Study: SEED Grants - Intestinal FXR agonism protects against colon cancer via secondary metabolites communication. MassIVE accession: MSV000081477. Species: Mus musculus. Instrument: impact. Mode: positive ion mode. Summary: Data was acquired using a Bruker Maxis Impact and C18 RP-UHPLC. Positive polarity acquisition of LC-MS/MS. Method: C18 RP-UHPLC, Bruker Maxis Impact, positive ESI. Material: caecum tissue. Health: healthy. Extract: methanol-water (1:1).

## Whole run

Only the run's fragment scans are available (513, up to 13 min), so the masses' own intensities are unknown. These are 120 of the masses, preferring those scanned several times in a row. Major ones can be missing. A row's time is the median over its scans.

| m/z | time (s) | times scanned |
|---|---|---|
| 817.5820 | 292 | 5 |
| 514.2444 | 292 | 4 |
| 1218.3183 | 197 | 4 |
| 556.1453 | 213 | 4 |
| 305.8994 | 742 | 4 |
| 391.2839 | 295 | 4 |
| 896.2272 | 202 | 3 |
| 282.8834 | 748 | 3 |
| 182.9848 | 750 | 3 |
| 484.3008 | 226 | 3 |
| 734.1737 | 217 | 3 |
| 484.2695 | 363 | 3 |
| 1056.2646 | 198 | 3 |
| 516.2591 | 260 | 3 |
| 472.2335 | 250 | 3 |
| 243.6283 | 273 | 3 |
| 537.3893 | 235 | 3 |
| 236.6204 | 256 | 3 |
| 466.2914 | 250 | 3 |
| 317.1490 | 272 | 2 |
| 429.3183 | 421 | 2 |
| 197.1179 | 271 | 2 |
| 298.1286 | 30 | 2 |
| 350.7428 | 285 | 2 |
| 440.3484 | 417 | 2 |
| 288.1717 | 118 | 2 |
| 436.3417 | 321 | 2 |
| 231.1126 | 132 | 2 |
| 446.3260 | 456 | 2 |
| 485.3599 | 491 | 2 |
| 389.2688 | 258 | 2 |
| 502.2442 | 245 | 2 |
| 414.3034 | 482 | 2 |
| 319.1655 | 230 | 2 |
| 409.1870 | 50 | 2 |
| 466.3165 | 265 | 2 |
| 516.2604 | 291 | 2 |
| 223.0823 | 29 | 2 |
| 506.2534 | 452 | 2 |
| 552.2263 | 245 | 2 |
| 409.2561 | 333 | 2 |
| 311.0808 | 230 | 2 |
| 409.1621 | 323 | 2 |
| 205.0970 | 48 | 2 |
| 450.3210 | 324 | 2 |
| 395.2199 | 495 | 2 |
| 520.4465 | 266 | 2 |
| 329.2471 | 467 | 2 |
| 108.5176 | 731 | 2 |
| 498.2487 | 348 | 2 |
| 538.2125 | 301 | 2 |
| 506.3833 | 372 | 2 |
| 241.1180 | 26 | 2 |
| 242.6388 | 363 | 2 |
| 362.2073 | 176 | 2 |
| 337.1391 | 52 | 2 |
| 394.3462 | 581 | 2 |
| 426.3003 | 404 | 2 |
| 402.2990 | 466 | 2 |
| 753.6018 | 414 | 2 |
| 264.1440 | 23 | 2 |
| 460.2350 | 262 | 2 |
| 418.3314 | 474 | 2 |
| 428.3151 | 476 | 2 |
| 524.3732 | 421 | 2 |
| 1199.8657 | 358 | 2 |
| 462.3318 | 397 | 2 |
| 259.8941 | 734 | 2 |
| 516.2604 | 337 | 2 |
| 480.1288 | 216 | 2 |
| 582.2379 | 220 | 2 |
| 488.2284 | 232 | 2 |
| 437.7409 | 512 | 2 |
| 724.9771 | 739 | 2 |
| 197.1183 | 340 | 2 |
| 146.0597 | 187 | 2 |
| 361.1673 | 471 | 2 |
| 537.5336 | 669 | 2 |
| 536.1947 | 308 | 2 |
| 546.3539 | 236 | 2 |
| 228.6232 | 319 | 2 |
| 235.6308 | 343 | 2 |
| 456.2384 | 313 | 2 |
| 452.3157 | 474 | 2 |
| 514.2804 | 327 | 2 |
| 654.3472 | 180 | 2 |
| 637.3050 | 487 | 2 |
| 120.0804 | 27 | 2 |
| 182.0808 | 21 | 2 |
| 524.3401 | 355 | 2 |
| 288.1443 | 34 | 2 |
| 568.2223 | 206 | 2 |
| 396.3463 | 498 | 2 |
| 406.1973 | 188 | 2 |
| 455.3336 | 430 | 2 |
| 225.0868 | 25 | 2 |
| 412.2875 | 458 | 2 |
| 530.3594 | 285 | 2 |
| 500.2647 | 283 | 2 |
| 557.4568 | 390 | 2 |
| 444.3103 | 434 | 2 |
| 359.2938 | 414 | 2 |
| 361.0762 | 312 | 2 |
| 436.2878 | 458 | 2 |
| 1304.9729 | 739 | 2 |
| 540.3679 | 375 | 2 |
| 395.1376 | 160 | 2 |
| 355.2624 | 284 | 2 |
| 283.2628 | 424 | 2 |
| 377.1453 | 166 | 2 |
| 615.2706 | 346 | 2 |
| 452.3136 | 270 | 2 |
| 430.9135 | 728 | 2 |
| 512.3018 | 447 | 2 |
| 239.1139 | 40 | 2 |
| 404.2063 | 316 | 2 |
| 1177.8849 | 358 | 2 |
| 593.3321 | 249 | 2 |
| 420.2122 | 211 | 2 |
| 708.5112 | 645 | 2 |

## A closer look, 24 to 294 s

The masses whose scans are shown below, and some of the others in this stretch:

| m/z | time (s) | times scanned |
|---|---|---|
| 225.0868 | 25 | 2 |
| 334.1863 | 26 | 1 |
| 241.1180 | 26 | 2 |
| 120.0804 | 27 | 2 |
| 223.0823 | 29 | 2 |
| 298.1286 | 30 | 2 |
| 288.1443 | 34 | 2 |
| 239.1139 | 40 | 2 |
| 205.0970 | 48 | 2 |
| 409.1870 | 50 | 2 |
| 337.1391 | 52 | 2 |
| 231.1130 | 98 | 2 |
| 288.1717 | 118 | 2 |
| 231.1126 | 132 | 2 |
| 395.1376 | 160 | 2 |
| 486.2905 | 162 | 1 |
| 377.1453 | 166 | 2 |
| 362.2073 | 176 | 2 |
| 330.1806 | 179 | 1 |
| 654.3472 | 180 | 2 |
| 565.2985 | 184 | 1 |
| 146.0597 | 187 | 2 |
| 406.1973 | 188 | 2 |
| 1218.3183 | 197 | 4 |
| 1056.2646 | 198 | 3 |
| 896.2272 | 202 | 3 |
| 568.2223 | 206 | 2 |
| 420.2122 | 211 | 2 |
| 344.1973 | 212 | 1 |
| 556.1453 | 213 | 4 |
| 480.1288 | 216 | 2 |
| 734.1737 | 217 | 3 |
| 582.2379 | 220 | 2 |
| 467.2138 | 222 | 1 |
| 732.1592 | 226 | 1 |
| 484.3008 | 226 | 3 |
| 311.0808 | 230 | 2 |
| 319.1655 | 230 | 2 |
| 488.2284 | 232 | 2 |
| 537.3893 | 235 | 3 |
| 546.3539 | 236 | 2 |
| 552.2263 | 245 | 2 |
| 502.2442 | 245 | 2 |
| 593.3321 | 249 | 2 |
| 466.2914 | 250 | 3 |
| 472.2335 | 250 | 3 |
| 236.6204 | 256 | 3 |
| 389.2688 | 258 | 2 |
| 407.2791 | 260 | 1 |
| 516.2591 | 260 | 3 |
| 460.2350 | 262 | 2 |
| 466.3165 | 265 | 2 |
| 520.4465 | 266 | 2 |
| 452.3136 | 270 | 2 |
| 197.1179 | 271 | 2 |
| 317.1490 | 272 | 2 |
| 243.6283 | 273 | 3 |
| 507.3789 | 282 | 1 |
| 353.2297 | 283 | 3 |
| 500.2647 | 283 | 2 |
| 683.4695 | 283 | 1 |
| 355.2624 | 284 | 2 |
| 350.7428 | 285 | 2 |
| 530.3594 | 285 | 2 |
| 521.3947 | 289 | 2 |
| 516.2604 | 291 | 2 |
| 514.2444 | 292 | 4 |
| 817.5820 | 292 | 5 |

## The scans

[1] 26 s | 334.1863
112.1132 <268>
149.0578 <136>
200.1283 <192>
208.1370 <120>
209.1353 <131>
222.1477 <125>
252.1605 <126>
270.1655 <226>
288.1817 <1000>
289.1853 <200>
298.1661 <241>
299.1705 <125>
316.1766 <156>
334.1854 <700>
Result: Best ion formula, uncertain: C15H28NO7+. A better scan would help confirm this.

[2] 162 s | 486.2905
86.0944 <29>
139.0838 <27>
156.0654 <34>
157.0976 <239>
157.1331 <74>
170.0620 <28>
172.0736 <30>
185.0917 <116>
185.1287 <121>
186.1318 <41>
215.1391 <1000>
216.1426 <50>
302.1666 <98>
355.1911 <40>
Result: Likely formula C22H39N5O7 ([M+H]+, ion C22H40N5O7+). (p = 0.95). Class: Polypeptides.
Structure candidates for C22H39N5O7 [M+H]+, most likely first: CC(C)CC(N)C(=O)NC(C)C(=O)NC(CO)C(=O)N1CCCC1C(=O)NC(C(=O)O)C(C)C (in silico): 0.09 | CC(C)CC(NC(=O)C(C)N)C(=O)NC(CO)C(=O)N1CCCC1C(=O)NC(C(=O)O)C(C)C (in silico): 0.03 | other: 0.88
Assigned peaks: 157.0976 C7H13N2O2+ | 157.1331 C8H17N2O+ | 185.0917 C8H13N2O3+ | 185.1287 C9H17N2O2+ | 215.1391 C10H19N2O3+ | 302.1666 C8H24N5O7+

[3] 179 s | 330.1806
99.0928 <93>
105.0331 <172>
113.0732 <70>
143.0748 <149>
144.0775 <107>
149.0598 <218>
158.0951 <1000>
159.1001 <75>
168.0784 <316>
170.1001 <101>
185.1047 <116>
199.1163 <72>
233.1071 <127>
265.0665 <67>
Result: Likely formula C18H23N3O3 ([M+H]+, ion C18H24N3O3+). (p = 0.93). Class: Harmala alkaloids. A better scan would help confirm this.
Structure candidates for C18H23N3O3 [M+H]+, most likely first: CC1NC(C(=O)NC(C(=O)O)C(C)C)Cc2c1[nH]c1ccccc21 (in silico): 0.20 | other: 0.80
Assigned peaks: 105.0331 C7H5O+ | 149.0598 C9H9O2+ | 158.0951 C11H12N+ | 168.0784 C9H12O3+• | 233.1071 C16H13N2+

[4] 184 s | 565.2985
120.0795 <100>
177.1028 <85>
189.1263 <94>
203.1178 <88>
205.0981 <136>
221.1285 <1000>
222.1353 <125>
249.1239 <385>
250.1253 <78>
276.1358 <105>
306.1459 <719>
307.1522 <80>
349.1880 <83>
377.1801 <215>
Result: Likely formula C26H40N6O8 ([M+H]+, ion C26H41N6O8+). (p = 0.97). Class: Polypeptides.
Assigned peaks: 120.0795 C8H10N+ | 189.1263 C13H17O+ | 203.1178 C12H15N2O+ | 221.1285 C12H17N2O2+ | 377.1801 C18H25N4O5+

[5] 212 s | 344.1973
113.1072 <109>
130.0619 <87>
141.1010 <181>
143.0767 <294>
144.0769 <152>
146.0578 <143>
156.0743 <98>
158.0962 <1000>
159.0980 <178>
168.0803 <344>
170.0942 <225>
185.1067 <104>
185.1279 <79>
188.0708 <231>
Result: Likely formula C19H25N3O3 ([M+H]+, ion C19H26N3O3+). A better scan would help confirm this. (p = 0.83).
Assigned peaks: 113.1072 C6H13N2+ | 141.1010 C7H13N2O+ | 144.0769 C5H10N3O2+ | 158.0962 C11H12N+ | 168.0803 C12H10N+ | 185.1067 C12H13N2+ | 185.1279 C9H17N2O2+ | 188.0708 C11H10NO2+

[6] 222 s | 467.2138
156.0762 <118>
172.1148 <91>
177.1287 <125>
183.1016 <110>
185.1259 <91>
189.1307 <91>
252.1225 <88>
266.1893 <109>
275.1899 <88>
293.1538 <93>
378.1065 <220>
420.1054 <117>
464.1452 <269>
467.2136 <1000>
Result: Best ion formula, uncertain: C24H32N2NaO6+. Another ion of the same compound would help confirm this. (p = 0.70).
Assigned peaks: 183.1016 C10H15O3+ | 185.1259 C7H18N2NaO2+ | 252.1225 C13H18NO4+ | 266.1893 C19H24N+ | 293.1538 C20H21O2+ | 467.2136 C24H32N2NaO6+ precursor

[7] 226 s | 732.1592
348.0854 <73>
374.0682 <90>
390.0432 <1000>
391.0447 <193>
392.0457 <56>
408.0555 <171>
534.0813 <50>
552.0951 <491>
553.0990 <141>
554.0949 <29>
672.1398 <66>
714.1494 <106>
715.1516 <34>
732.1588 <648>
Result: Losses from the precursor: H2O to 714.1494, C6H12O6 to 552.0951. Candidate ion formulas, none certain: C27H35NNaO21+ 0.68. Top candidate: [M+Na]+ of C27H35NO21. Assuming C27H35NNaO21+: fragment formulas: 714.1494 C27H33NNaO20+, 672.1398 C27H30NO19+, 552.0951 C21H23NNaO15+, 408.0555 C17H14NO11+, 374.0682 C12H17NNaO11+, 348.0854 C20H14NO5+. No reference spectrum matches.

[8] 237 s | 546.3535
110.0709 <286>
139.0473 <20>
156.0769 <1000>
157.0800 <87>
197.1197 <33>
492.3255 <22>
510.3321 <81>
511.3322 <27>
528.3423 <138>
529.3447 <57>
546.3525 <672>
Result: Likely formula C30H47N3O6 ([M+H]+, ion C30H48N3O6+). (p = 0.96). Class: Steroids and steroid derivatives.
Structure candidates for C30H47N3O6 [M+H]+, most likely first: His-CA, CC(CCC(=O)NC(Cc1cnc[nH]1)C(=O)O)C1CCC2C3C(O)CC4CC(O)CCC4(C)C3CC(O)C12C: 0.14 | His-bMCA, CC(CCC(=O)NC(Cc1cnc[nH]1)C(=O)O)C1CCC2C3C(O)C(O)C4CC(O)CCC4(C)C3CCC12C (in silico): 0.08 | other: 0.78
Assigned peaks: 110.0709 C5H8N3+ | 156.0769 C6H10N3O2+ | 510.3321 C30H44N3O4+ loss of 2 H2O | 528.3423 C30H46N3O5+ loss of H2O | 546.3525 C30H48N3O6+ precursor

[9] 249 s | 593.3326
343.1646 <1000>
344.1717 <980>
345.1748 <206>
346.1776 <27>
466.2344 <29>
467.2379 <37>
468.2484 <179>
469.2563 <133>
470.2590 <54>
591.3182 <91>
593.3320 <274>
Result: Likely formula C33H44N4O6 ([M+H]+, ion C33H45N4O6+). (p = 0.88). Class: Tetrapyrroles and derivatives.
Structure candidates for C33H44N4O6 [M+H]+, most likely first: CCC1=C(C)C(=O)NC1CC1=NC(=Cc2[nH]c(CC3NC(=O)C(CC)C3C)c(C)c2CCC(=O)O)C(CCC(=O)O)=C1C (in silico): 0.12 | CCC=C(C)C(Cc1[nH]c(C=C2N=C(CC3NC(=O)C(C)=C3CC)C(C)=C2CCC(=O)O)c(CCC(=O)O)c1C)NC=O: 0.04 | other: 0.84
Assigned peaks: 343.1646 C19H23N2O4+ | 344.1717 C19H24N2O4+• | 468.2484 C26H34N3O5+ | 469.2563 C28H37O6+ | 593.3320 C33H45N4O6+ precursor

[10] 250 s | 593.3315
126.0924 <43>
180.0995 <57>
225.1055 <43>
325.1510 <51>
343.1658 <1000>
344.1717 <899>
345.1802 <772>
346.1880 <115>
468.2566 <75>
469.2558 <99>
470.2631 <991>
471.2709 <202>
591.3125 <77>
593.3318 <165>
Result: Likely formula C33H44N4O6 ([M+H]+, ion C33H45N4O6+). (p = 0.96). Class: Tetrapyrroles and derivatives.
Structure candidates for C33H44N4O6 [M+H]+, most likely first: Urobilinogen, CCC1=C(C)C(Cc2[nH]c(Cc3[nH]c(CC4NC(=O)C(C)=C4CC)c(C)c3CCC(=O)O)c(CCC(=O)O)c2C)NC1=O: 0.49 | CCC1=C(C)C(Cc2[nH]c(Cc3[nH]c(CC4NC(=O)C(CC)=C4C)c(C)c3CCC(=O)O)c(CCC(=O)O)c2C)NC1=O: 0.03 | CCC=C(C)C(Cc1[nH]c(C=C2N=C(CC3NC(=O)C(C)=C3CC)C(C)=C2CCC(=O)O)c(CCC(=O)O)c1C)NC=O: 0.03 | other: 0.45
Assigned peaks: 343.1658 C22H21N3O+• | 344.1717 C19H24N2O4+• | 345.1802 C19H25N2O4+ | 346.1880 C19H26N2O4+• | 470.2631 C26H36N3O5+ | 471.2709 C26H37N3O5+• | 593.3318 C33H45N4O6+ precursor

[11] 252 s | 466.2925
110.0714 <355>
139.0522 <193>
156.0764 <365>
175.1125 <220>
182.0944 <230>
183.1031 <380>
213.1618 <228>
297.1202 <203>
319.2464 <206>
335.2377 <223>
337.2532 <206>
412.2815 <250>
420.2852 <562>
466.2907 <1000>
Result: Losses from the precursor: CH2O2 to 420.2852. Small ions: 156.0764 C6H10N3O2+, 110.0714 C5H8N3+. Formula: undetermined. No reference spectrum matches.

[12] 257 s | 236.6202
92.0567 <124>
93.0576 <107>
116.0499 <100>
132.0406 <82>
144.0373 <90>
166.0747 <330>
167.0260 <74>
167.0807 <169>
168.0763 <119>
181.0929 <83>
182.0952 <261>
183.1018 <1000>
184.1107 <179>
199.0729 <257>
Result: Formula: undetermined. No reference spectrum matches.

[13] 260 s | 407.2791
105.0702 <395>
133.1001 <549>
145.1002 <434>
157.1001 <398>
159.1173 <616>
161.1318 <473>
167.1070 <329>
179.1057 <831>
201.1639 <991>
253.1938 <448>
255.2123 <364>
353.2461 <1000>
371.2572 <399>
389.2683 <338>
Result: Likely formula C24H38O5 ([M+H]+, ion C24H39O5+). (p = 0.95). Class: Steroids and steroid derivatives.
Assigned peaks: 105.0702 C8H9+ | 133.1001 C10H13+ | 145.1002 C11H13+ | 157.1001 C12H13+ | 159.1173 C12H15+ | 161.1318 C12H17+ | 167.1070 C10H15O2+ | 179.1057 C11H15O2+ | 201.1639 C15H21+ | 353.2461 C24H33O2+ loss of 3 H2O | 371.2572 C24H35O3+ loss of 2 H2O | 389.2683 C24H37O4+ loss of H2O

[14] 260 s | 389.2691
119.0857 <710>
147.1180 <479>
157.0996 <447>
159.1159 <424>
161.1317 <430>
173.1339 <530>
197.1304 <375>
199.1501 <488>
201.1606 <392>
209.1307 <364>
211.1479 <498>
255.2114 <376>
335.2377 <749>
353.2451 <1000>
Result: Comes out with scan 13, and the two masses fit one molecule, C24H38O5, as [M+H]+ there and [M+H-H2O]+ here. So this ion is probably C24H37O4+.

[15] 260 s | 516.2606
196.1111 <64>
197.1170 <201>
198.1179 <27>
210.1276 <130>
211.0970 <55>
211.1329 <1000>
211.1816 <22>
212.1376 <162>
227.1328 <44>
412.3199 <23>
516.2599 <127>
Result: Best ion formula, uncertain: C28H38NO8+. A better scan would help confirm this. (p = 0.56).
Assigned peaks: 196.1111 C14H14N+ | 197.1170 C11H17O3+ | 210.1276 C15H16N+ | 211.1329 C12H19O3+ | 516.2599 C28H38NO8+ precursor

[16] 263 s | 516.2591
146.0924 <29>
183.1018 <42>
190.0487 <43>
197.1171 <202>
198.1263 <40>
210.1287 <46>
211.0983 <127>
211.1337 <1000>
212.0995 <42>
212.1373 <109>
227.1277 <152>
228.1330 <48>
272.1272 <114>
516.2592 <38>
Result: Best ion formula, uncertain: C28H38NO8+. A better scan would help confirm this.

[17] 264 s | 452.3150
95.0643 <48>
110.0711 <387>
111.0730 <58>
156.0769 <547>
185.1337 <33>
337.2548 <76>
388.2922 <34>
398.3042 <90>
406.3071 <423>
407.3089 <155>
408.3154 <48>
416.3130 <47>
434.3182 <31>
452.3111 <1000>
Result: Small ions: 110.0711 C5H8N3+. Formula: undetermined. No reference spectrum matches.

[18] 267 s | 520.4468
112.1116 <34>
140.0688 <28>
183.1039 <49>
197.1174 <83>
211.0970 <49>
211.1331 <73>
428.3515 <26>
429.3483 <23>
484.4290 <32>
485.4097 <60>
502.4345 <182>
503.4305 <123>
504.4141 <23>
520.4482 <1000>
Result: Best ion formula, uncertain: C31H58N3O3+. (p = 0.52).
Structure candidates for C31H57N3O3 [M+H]+, most likely first: CC(CCC(=O)O)C1CCC2C3C(O)CC4CC(NCCCNCCCCN)CCC4(C)C3CCC12C: 0.08 | COC(=O)CCC(C)C1CCC2C3C(O)CC4CC(NCCCNCCCN)CCC4(C)C3CCC12C: 0.05 | other: 0.87
Assigned peaks: 112.1116 C7H14N+ | 183.1039 C13H13N+• | 197.1174 C11H17O3+ | 211.1331 C12H19O3+ | 428.3515 C28H46NO2+ | 485.4097 C31H53N2O2+ loss of H2O + NH3 | 502.4345 C31H56N3O2+ loss of H2O | 504.4141 C30H54N3O3+ loss of CH4 | 520.4482 C31H58N3O3+ precursor

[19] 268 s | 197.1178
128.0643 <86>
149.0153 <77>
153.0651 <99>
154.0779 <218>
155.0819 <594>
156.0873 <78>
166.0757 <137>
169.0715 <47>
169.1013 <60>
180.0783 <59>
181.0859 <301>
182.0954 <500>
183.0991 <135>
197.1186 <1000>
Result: Losses from the precursor: CH5N to 166.0757. Formula: undetermined. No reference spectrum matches.

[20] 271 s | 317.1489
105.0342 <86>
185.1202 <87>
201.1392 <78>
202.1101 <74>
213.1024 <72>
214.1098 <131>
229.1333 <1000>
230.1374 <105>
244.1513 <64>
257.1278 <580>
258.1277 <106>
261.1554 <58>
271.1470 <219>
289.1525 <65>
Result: Likely formula C17H20N2O4 ([M+H]+, ion C17H21N2O4+). (p = 0.93).
Assigned peaks: 213.1024 C13H13N2O+ | 214.1098 C13H14N2O+• | 229.1333 C14H17N2O+ loss of C3H4O3 | 257.1278 C15H17N2O2+ loss of C2H4O2

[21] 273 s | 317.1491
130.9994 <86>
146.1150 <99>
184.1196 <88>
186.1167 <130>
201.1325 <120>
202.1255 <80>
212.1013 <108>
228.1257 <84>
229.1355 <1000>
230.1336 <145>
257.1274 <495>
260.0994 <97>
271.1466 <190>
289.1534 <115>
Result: Likely formula C17H20N2O4 ([M+H]+, ion C17H21N2O4+).

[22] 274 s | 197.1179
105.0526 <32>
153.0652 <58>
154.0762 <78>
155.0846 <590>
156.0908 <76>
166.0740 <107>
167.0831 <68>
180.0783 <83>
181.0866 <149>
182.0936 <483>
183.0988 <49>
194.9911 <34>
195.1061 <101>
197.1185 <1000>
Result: Small ions: 155.0846 C12H11+. Formula: undetermined. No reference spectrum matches.

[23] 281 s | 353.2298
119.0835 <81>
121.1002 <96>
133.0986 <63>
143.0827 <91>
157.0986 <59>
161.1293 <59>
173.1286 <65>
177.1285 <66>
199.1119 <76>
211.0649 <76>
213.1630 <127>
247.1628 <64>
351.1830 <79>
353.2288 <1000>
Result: Best ion formula, uncertain: C18H34NaO5+. A better scan would help confirm this.

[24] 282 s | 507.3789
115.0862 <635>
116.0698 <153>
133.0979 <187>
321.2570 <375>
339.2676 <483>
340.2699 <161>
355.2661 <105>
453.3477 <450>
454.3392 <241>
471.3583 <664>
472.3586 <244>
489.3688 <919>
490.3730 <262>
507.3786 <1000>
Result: Likely formula C29H50N2O5 ([M+H]+, ion C29H51N2O5+). (p = 0.97). Class: Steroids and steroid derivatives.
Structure candidates for C29H50N2O5 [M+H]+, most likely first: CC(CCC(=O)NC(CCCN)C(=O)O)C1CCC2C3C(O)CC4CCCCC4(C)C3CC(O)C12C (in silico): 0.05 | Ornithine-DCA, CC(CCC(=O)NC(CCCN)C(=O)O)C1CCC2C3CCC4CC(O)CCC4(C)C3CC(O)C12C (in silico): 0.05 | CC(CCC(=O)NCCCC(N)C(=O)O)C1CCC2C3CCC4CC(O)CCC4(C)C3CC(O)C12C (in silico): 0.03 | other: 0.87
Assigned peaks: 115.0862 C5H11N2O+ | 116.0698 C5H10NO2+ | 453.3477 C29H45N2O2+ loss of 3 H2O | 454.3392 C25H46N2O5+• | 471.3583 C29H47N2O3+ loss of 2 H2O | 489.3688 C29H49N2O4+ loss of H2O | 507.3786 C29H51N2O5+ precursor

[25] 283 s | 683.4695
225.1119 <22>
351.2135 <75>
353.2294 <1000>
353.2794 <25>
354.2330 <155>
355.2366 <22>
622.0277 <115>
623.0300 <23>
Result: Best ion formula, uncertain: C36H68NaO10+. (p = 0.52).
Assigned peaks: 351.2135 C18H32NaO5+ | 353.2294 C18H34NaO5+

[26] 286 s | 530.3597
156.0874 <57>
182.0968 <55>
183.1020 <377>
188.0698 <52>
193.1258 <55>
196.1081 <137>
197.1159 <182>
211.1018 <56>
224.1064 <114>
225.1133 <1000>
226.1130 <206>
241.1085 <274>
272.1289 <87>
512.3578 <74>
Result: Tentatively His-CDCA, CC(CCC(=O)NC(Cc1cnc[nH]1)C(=O)O)C1CCC2C3C(O)CC4CC(O)CCC4(C)C3CCC12C or a related isomer (C30H47N3O5, [M+H]+). A better scan would help confirm this. (p = 0.54).
Assigned peaks: 182.0968 C13H12N+ | 183.1020 C10H15O3+ | 188.0698 C11H10NO2+ | 196.1081 C9H14N3O2+ | 197.1159 C11H17O3+ | 224.1064 C15H14NO+ | 225.1133 C15H15NO+• | 241.1085 C15H15NO2+•

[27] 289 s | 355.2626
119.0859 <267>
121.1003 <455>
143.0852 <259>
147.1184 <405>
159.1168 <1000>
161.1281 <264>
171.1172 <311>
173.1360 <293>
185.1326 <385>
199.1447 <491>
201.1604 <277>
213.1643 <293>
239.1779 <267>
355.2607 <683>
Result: Ion formula C24H35O2+; adduct and structure open. May be an in-source fragment.

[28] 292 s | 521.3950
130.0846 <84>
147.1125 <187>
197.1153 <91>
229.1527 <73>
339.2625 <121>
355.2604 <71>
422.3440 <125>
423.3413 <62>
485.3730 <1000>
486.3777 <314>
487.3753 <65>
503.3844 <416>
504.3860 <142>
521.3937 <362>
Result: Best ion formula, uncertain: C30H53N2O5+. A better scan would help confirm this. (p = 0.89).
Structure candidates for C30H52N2O5 [M+H]+, most likely first: Lys-CDCA, CC(CCC(=O)NC(CCCCN)C(=O)O)C1CCC2C3C(O)CC4CC(O)CCC4(C)C3CCC12C: 0.05 | CCCNC(=O)CCNC(=O)CCC(C)C1CCC2C3C(O)CC4CC(O)CCC4(C)C3CC(O)C12C: 0.05 | CC(CCC(=O)NCCCCCC(=O)NO)C1CCC2C3C(O)CC4CC(O)CCC4(C)C3CCC12C: 0.04 | CC(CCC(=O)NCCCCC(N)C(=O)O)C1CCC2C3CC(O)C4CC(O)CCC4(C)C3CCC12C (in silico): 0.04 | other: 0.82
Assigned peaks: 147.1125 C6H15N2O2+ | 339.2625 C19H35N2O3+ | 485.3730 C30H49N2O3+ loss of 2 H2O | 503.3844 C30H51N2O4+ loss of H2O | 521.3937 C30H53N2O5+ precursor

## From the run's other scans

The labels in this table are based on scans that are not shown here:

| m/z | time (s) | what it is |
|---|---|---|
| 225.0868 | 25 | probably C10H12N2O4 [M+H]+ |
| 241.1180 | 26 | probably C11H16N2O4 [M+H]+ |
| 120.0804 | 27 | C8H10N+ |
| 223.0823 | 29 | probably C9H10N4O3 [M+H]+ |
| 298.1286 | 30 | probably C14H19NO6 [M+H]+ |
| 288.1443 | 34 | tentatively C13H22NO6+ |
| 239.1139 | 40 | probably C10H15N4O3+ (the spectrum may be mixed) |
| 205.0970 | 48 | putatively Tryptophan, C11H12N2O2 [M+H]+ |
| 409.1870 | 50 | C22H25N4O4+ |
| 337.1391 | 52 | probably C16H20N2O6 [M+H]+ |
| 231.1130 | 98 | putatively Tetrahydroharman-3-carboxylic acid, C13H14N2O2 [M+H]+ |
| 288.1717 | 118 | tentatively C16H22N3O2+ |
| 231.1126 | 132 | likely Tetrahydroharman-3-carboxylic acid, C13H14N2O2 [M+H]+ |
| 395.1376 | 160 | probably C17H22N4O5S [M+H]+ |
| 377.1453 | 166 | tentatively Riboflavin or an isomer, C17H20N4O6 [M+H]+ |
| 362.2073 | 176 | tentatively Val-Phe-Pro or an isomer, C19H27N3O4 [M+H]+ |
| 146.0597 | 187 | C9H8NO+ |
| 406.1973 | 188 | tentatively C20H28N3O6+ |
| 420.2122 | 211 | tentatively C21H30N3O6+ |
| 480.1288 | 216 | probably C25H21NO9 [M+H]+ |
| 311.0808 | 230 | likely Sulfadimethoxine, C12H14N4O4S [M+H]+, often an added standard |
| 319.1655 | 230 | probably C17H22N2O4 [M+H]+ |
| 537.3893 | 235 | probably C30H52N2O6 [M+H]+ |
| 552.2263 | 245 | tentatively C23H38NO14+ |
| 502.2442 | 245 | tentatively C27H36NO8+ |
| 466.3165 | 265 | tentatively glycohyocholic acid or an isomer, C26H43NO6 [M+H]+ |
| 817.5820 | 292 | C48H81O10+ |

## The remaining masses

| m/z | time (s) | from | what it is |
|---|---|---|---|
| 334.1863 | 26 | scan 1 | tentatively C15H28NO7+ |
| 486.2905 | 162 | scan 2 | probably C22H39N5O7 [M+H]+ |
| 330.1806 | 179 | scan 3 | probably C18H23N3O3 [M+H]+ |
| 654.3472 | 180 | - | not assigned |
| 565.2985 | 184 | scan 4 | probably C26H40N6O8 [M+H]+ |
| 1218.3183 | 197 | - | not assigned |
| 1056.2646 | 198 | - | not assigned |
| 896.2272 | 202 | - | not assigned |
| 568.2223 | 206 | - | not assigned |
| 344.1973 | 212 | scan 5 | probably C19H25N3O3 [M+H]+ |
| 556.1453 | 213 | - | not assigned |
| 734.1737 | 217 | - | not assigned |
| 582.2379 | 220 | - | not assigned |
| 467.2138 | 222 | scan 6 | tentatively C24H32N2NaO6+ |
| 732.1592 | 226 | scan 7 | not assigned |
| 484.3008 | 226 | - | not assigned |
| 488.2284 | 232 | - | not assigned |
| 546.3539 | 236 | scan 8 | probably C30H47N3O6 [M+H]+ |
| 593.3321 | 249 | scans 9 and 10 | probably C33H44N4O6 [M+H]+ |
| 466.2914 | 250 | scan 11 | not assigned |
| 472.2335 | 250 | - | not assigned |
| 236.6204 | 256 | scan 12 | not assigned |
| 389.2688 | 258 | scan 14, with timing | probably [M+H-H2O]+ of the molecule that gives 407.2791 (C24H38O5) |
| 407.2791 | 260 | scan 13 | probably C24H38O5 [M+H]+ |
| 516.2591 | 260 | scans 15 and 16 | tentatively C28H38NO8+ |
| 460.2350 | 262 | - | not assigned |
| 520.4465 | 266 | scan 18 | tentatively C31H58N3O3+ |
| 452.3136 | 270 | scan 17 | not assigned |
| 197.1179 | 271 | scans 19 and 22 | not assigned |
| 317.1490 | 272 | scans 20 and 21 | probably C17H20N2O4 [M+H]+ |
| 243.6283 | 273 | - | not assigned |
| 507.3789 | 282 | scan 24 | probably C29H50N2O5 [M+H]+ |
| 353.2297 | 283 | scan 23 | tentatively C18H34NaO5+ |
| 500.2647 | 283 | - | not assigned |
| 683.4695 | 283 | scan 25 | tentatively C36H68NaO10+ |
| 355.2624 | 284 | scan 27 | probably C24H35O2+ |
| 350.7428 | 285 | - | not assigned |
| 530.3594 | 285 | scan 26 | tentatively His-CDCA or an isomer, C30H47N3O5 [M+H]+ |
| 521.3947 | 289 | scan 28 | tentatively C30H53N2O5+ |
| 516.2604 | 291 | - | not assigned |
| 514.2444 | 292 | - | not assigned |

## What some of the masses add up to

- At 260 s, 2 masses probably come from one molecule, C24H38O5: 407.2791 [M+H]+ and 389.2688 [M+H-H2O]+.